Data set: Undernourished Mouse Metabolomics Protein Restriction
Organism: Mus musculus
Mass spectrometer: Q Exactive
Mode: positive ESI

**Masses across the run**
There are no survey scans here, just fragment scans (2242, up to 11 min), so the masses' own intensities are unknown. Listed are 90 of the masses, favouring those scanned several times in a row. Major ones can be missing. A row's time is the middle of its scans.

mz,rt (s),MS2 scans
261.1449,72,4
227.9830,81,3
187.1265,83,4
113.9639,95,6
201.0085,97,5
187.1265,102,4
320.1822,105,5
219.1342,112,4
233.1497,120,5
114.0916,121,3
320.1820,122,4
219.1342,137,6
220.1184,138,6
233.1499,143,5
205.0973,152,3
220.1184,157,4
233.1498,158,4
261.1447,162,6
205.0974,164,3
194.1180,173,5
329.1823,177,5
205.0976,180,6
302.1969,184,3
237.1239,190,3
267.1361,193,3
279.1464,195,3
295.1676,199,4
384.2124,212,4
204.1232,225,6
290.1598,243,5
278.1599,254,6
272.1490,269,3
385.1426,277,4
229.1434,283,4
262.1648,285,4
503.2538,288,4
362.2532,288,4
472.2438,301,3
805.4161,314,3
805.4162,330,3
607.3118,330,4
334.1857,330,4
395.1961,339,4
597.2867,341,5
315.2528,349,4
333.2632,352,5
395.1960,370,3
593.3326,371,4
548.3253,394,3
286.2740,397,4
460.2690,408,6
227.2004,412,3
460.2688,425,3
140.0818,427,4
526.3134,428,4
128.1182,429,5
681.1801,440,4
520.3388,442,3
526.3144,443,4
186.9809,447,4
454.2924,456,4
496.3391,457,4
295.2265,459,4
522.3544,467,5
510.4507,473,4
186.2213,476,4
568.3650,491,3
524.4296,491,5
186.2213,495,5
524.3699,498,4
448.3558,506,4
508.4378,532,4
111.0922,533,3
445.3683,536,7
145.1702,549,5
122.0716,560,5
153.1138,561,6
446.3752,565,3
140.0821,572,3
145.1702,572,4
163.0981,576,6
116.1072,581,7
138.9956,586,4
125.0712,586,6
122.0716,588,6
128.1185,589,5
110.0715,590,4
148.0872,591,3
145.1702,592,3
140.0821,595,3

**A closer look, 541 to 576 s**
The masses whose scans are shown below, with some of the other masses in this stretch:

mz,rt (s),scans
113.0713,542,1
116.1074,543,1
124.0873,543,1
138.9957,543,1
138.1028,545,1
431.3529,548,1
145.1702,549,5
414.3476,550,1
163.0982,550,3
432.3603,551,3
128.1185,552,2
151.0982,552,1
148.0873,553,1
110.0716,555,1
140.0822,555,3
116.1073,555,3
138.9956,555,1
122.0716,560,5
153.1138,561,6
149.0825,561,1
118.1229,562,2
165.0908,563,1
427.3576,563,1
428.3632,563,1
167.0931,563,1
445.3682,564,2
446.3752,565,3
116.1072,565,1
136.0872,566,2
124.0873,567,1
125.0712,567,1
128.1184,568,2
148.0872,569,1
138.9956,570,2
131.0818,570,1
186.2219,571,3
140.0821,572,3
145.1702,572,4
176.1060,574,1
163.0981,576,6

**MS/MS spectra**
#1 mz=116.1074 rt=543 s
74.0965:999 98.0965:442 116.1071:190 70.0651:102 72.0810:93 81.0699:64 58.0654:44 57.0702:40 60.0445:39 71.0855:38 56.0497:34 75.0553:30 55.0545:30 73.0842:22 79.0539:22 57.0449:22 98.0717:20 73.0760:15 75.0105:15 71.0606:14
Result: Composition C6H14NO+; not identified further. Estimated probability 1.00.
Peak formulas, by exact mass:
m/z 57.0702 C4H9+
m/z 58.0654 C3H8N+
m/z 70.0651 C4H8N+
m/z 72.0810 C4H10N+
m/z 74.0965 C4H12N+
m/z 81.0699 C6H9+
m/z 98.0965 C6H12N+
m/z 116.1071 C6H14NO+ (precursor)

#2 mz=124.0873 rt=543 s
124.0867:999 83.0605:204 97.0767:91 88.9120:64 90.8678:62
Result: Composition C6H10N3+; not identified further. Estimated probability 1.00.
Peak formulas, by exact mass:
m/z 83.0605 C4H7N2+
m/z 97.0767 C5H9N2+
m/z 124.0867 C6H10N3+ (precursor)

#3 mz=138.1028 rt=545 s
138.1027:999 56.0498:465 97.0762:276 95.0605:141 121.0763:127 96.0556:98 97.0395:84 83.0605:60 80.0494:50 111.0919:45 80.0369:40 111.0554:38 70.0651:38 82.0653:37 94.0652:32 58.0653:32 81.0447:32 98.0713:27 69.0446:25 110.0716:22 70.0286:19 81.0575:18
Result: Composition C7H12N3+; not identified further. Estimated probability 1.00.
Peak formulas, by exact mass:
m/z 56.0498 C3H6N+
m/z 58.0653 C3H8N+
m/z 69.0446 C3H5N2+
m/z 70.0651 C4H8N+
m/z 80.0494 C5H6N+
m/z 81.0447 C4H5N2+
m/z 82.0653 C5H8N+
m/z 83.0605 C4H7N2+
m/z 94.0652 C6H8N+
m/z 95.0605 C5H7N2+
m/z 96.0556 C4H6N3+
m/z 97.0762 C5H9N2+
m/z 98.0713 C4H8N3+
m/z 110.0716 C5H8N3+
m/z 111.0919 C6H11N2+
m/z 121.0763 C7H9N2+
m/z 138.1027 C7H12N3+ (precursor)

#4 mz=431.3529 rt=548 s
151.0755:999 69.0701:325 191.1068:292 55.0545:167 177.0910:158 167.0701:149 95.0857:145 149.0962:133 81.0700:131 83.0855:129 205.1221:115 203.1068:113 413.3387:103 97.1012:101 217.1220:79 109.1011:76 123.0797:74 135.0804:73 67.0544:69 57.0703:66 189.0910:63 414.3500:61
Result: Composition C28H47O3+; not identified further. Estimated probability 1.00. Class: Prenol lipids.
Peak formulas, by exact mass:
m/z 55.0545 C4H7+
m/z 57.0703 C4H9+
m/z 67.0544 C5H7+
m/z 69.0701 C5H9+
m/z 81.0700 C6H9+
m/z 83.0855 C6H11+
m/z 95.0857 C7H11+
m/z 97.1012 C7H13+
m/z 109.1011 C8H13+
m/z 123.0797 C8H11O+
m/z 135.0804 C9H11O+
m/z 149.0962 C10H13O+
m/z 151.0755 C9H11O2+
m/z 167.0701 C9H11O3+
m/z 177.0910 C11H13O2+
m/z 189.0910 C12H13O2+
m/z 191.1068 C12H15O2+
m/z 203.1068 C13H15O2+
m/z 205.1221 C13H17O2+
m/z 217.1220 C14H17O2+
m/z 413.3387 C28H45O2+

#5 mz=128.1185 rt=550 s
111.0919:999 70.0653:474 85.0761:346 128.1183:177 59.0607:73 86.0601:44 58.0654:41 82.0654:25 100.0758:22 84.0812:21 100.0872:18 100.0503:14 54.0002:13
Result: Ion C6H14N3+, likely [M+H]+ of C6H13N3; structure open. Estimated probability 0.91.
Peak formulas, by exact mass:
m/z 58.0654 C3H8N+
m/z 59.0607 C2H7N2+
m/z 70.0653 C4H8N+
m/z 85.0761 C4H9N2+
m/z 111.0919 C6H11N2+
m/z 128.1183 C6H14N3+ (precursor)
Structure candidates for C6H13N3 [M+H]+, most likely first:
2-(2-methyl-4,5-dihydroimidazol-1-yl)ethanamine, CC1=NCCN1CCN (0.23)
(2-methyl-1,4,5,6-tetrahydropyrimidin-6-yl)methanamine, CC1=NCCC(CN)N1 (0.06)
2,6-dimethyl-1,4,5,6-tetrahydropyrimidin-4-amine, CC1=NC(N)CC(C)N1 (0.04)
something else (0.67)

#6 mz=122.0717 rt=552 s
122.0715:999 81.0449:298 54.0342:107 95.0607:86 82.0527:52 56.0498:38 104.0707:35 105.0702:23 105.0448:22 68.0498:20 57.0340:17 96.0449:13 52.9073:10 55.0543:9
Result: Composition C6H8N3+; not identified further. Estimated probability 1.00.
Peak formulas, by exact mass:
m/z 54.0342 C3H4N+
m/z 56.0498 C3H6N+
m/z 68.0498 C4H6N+
m/z 81.0449 C4H5N2+
m/z 95.0607 C5H7N2+
m/z 105.0448 C6H5N2+
m/z 122.0715 C6H8N3+ (precursor)

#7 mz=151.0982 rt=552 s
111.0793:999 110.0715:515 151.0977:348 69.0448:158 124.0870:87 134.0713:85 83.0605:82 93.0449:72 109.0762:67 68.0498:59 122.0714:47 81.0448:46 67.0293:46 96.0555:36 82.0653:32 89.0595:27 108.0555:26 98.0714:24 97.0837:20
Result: Composition C7H11N4+; not identified further. Estimated probability 1.00.
Peak formulas, by exact mass:
m/z 67.0293 C3H3N2+
m/z 68.0498 C4H6N+
m/z 69.0448 C3H5N2+
m/z 81.0448 C4H5N2+
m/z 83.0605 C4H7N2+
m/z 93.0449 C5H5N2+
m/z 109.0762 C6H9N2+
m/z 110.0715 C5H8N3+
m/z 122.0714 C6H8N3+
m/z 124.0870 C6H10N3+
m/z 134.0713 C7H8N3+
m/z 151.0977 C7H11N4+ (precursor)

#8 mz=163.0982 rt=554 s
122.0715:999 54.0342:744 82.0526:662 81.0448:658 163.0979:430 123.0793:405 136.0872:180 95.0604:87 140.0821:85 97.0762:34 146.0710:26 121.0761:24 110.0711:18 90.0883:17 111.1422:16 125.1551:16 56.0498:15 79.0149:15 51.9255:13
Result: Composition C8H11N4+; not identified further. Estimated probability 1.00.
Peak formulas, by exact mass:
m/z 54.0342 C3H4N+
m/z 81.0448 C4H5N2+
m/z 95.0604 C5H7N2+
m/z 122.0715 C6H8N3+
m/z 123.0793 C6H9N3+•
m/z 136.0872 C7H10N3+
m/z 163.0979 C8H11N4+ (precursor)

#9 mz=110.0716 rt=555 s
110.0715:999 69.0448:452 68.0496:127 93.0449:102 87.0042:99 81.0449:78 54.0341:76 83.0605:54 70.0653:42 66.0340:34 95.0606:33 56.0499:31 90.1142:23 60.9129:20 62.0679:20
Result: Composition C5H8N3+; not identified further. Estimated probability 1.00.
Peak formulas, by exact mass:
m/z 54.0341 C3H4N+
m/z 56.0499 C3H6N+
m/z 66.0340 C4H4N+
m/z 68.0496 C4H6N+
m/z 69.0448 C3H5N2+
m/z 70.0653 C4H8N+
m/z 81.0449 C4H5N2+
m/z 83.0605 C4H7N2+
m/z 93.0449 C5H5N2+
m/z 110.0715 C5H8N3+ (precursor)

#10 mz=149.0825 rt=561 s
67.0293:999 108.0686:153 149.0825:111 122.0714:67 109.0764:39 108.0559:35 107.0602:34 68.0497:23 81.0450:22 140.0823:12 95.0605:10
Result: Composition C7H9N4+; not identified further. Estimated probability 1.00.
Peak formulas, by exact mass:
m/z 67.0293 C3H3N2+
m/z 108.0686 C6H8N2+•
m/z 122.0714 C6H8N3+
m/z 149.0825 C7H9N4+ (precursor)

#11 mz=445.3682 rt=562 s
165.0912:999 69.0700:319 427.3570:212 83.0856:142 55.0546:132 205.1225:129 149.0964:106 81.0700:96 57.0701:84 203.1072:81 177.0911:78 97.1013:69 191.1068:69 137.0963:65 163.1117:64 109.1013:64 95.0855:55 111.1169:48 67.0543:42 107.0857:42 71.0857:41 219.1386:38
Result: Composition C29H49O3+; not identified further. Estimated probability 1.00. Class: Prenol lipids.
Peak formulas, by exact mass:
m/z 55.0546 C4H7+
m/z 57.0701 C4H9+
m/z 67.0543 C5H7+
m/z 69.0700 C5H9+
m/z 71.0857 C5H11+
m/z 81.0700 C6H9+
m/z 83.0856 C6H11+
m/z 95.0855 C7H11+
m/z 97.1013 C7H13+
m/z 107.0857 C8H11+
m/z 109.1013 C8H13+
m/z 111.1169 C8H15+
m/z 137.0963 C9H13O+
m/z 149.0964 C10H13O+
m/z 163.1117 C11H15O+
m/z 165.0912 C10H13O2+
m/z 177.0911 C11H13O2+
m/z 191.1068 C12H15O2+
m/z 203.1072 C13H15O2+
m/z 205.1225 C13H17O2+
m/z 427.3570 C29H47O2+

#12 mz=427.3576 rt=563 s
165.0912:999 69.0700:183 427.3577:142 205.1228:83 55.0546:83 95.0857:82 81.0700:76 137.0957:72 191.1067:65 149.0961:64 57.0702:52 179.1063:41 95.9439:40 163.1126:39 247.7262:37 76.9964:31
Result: Composition C29H47O2+; not identified further. Estimated probability 1.00. Class: Prenol lipids.
Peak formulas, by exact mass:
m/z 55.0546 C4H7+
m/z 57.0702 C4H9+
m/z 69.0700 C5H9+
m/z 81.0700 C6H9+
m/z 95.0857 C7H11+
m/z 137.0957 C9H13O+
m/z 149.0961 C10H13O+
m/z 165.0912 C10H13O2+
m/z 179.1063 C11H15O2+
m/z 191.1067 C12H15O2+
m/z 205.1228 C13H17O2+
m/z 427.3577 C29H47O2+ (precursor)
Structure candidates for C29H46O2 [M+H]+, most likely first:
CC(C)=CCCC(C)=CCCC(C)CCCC1(C)CCc2c(C)c(O)c(C)c(C)c2O1 (0.46)
CC(C)=CCCC(C)=CCCC(C)=CCCC(C)CCc1c(C)c(O)c(C)c(C)c1O (0.06)
something else (0.48)

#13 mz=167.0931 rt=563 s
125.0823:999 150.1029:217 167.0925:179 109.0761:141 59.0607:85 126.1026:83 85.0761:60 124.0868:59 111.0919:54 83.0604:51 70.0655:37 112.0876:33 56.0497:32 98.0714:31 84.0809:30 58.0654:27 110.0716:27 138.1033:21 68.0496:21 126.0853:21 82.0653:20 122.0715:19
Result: Ion C7H11N4O+, likely [M+H]+ of C7H10N4O; structure open. Estimated probability 0.93. Class: Organonitrogen compounds.
Peak formulas, by exact mass:
m/z 59.0607 C2H7N2+
m/z 83.0604 C4H7N2+
m/z 85.0761 C4H9N2+
m/z 109.0761 C6H9N2+
m/z 111.0919 C6H11N2+
m/z 124.0868 C6H10N3+
m/z 125.0823 C5H9N4+
m/z 167.0925 C7H11N4O+ (precursor)
Structure candidates for C7H10N4O [M+H]+, most likely first:
CC(=O)Nc1nc(C)nc(C)n1 (in silico) (0.06)
CC(=O)Nc1nnc(C)c(C)n1 (in silico) (0.05)
N-[6-(methylamino)pyrimidin-4-yl]acetamide, CNc1cc(NC(C)=O)ncn1 (0.04)
something else (0.85)

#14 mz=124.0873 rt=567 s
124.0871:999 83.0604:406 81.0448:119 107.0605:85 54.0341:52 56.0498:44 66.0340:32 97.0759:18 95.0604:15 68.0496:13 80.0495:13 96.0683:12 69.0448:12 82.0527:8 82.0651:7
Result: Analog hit: 5-methylcytosine | Cc1cnc(=O)[nH]c1N | [M+H]+ | delta -1.9793 | +CH2 -O. So [M+H]+ of C6H9N3. The scaffold is a hypothesis.
Peak formulas, by exact mass:
m/z 54.0341 C3H4N+
m/z 56.0498 C3H6N+
m/z 66.0340 C4H4N+
m/z 69.0448 C3H5N2+
m/z 80.0495 C5H6N+
m/z 81.0448 C4H5N2+
m/z 83.0604 C4H7N2+
m/z 107.0605 C6H7N2+
m/z 124.0871 C6H10N3+ (precursor)

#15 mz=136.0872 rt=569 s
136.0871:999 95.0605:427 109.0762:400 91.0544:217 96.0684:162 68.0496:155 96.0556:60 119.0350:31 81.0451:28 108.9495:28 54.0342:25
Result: Composition C7H10N3+; not identified further. Estimated probability 1.00.
Peak formulas, by exact mass:
m/z 54.0342 C3H4N+
m/z 68.0496 C4H6N+
m/z 81.0451 C4H5N2+
m/z 95.0605 C5H7N2+
m/z 96.0556 C4H6N3+
m/z 109.0762 C6H9N2+
m/z 136.0871 C7H10N3+ (precursor)

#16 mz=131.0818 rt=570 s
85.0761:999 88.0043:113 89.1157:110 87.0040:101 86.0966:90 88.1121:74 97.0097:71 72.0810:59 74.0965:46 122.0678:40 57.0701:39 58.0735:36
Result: Ion C5H11N2O2+, likely [M+H]+ of C5H10N2O2; structure open. Estimated probability 0.93.
Peak formulas, by exact mass:
m/z 72.0810 C4H10N+
m/z 85.0761 C4H9N2+
Structure candidates for C5H10N2O2 [M+H]+, most likely first:
O=C(O)C1CCCNN1 (0.15)
1-amino-l-proline, NN1CCCC1C(=O)O (0.10)
piperazine-2-carboxylic acid, O=C(O)C1CNCCN1 (0.08)
something else (0.67)

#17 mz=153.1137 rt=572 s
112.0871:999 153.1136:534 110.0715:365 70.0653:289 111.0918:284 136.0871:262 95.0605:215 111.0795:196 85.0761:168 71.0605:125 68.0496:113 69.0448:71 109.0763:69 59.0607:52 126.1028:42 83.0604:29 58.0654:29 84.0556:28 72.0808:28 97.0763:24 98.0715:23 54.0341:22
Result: Composition C7H13N4+; not identified further. Estimated probability 1.00.
Peak formulas, by exact mass:
m/z 59.0607 C2H7N2+
m/z 68.0496 C4H6N+
m/z 69.0448 C3H5N2+
m/z 70.0653 C4H8N+
m/z 71.0605 C3H7N2+
m/z 85.0761 C4H9N2+
m/z 95.0605 C5H7N2+
m/z 109.0763 C6H9N2+
m/z 110.0715 C5H8N3+
m/z 111.0918 C6H11N2+
m/z 112.0871 C5H10N3+
m/z 126.1028 C6H12N3+
m/z 136.0871 C7H10N3+
m/z 153.1136 C7H13N4+ (precursor)

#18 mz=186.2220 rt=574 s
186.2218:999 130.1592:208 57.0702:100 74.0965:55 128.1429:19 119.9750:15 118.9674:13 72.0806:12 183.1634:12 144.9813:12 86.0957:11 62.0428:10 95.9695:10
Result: Composition C12H28N+; not identified further. Estimated probability 1.00. Class: Organonitrogen compounds.
Peak formulas, by exact mass:
m/z 57.0702 C4H9+
m/z 72.0806 C4H10N+
m/z 74.0965 C4H12N+
m/z 86.0957 C5H12N+
m/z 128.1429 C8H18N+
m/z 130.1592 C8H20N+
m/z 186.2218 C12H28N+ (precursor)

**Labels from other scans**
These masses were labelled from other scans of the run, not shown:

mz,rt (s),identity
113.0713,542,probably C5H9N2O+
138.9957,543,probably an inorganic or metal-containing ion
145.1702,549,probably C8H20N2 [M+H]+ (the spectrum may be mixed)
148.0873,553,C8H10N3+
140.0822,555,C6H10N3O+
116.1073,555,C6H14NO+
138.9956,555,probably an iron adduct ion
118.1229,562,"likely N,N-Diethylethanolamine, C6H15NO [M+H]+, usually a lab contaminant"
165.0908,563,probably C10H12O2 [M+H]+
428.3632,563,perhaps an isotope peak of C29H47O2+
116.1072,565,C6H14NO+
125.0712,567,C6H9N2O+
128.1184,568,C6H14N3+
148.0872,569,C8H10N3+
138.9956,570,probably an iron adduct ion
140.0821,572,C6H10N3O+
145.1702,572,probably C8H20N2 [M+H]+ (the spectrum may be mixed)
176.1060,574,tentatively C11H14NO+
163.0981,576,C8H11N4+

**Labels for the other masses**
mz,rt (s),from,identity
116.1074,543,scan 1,C6H14NO+
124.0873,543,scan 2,C6H10N3+
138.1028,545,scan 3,C7H12N3+
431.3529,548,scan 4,C28H47O3+
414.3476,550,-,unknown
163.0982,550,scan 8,C8H11N4+
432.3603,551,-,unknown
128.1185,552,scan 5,probably C6H13N3 [M+H]+
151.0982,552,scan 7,C7H11N4+
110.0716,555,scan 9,C5H8N3+
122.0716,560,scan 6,C6H8N3+
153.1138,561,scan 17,C7H13N4+
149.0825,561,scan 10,C7H9N4+
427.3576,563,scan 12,C29H47O2+
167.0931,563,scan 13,probably C7H10N4O [M+H]+
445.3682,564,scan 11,C29H49O3+
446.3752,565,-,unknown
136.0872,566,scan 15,C7H10N3+
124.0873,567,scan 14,probably C6H9N3 [M+H]+
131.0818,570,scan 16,probably C5H10N2O2 [M+H]+
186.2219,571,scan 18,C12H28N+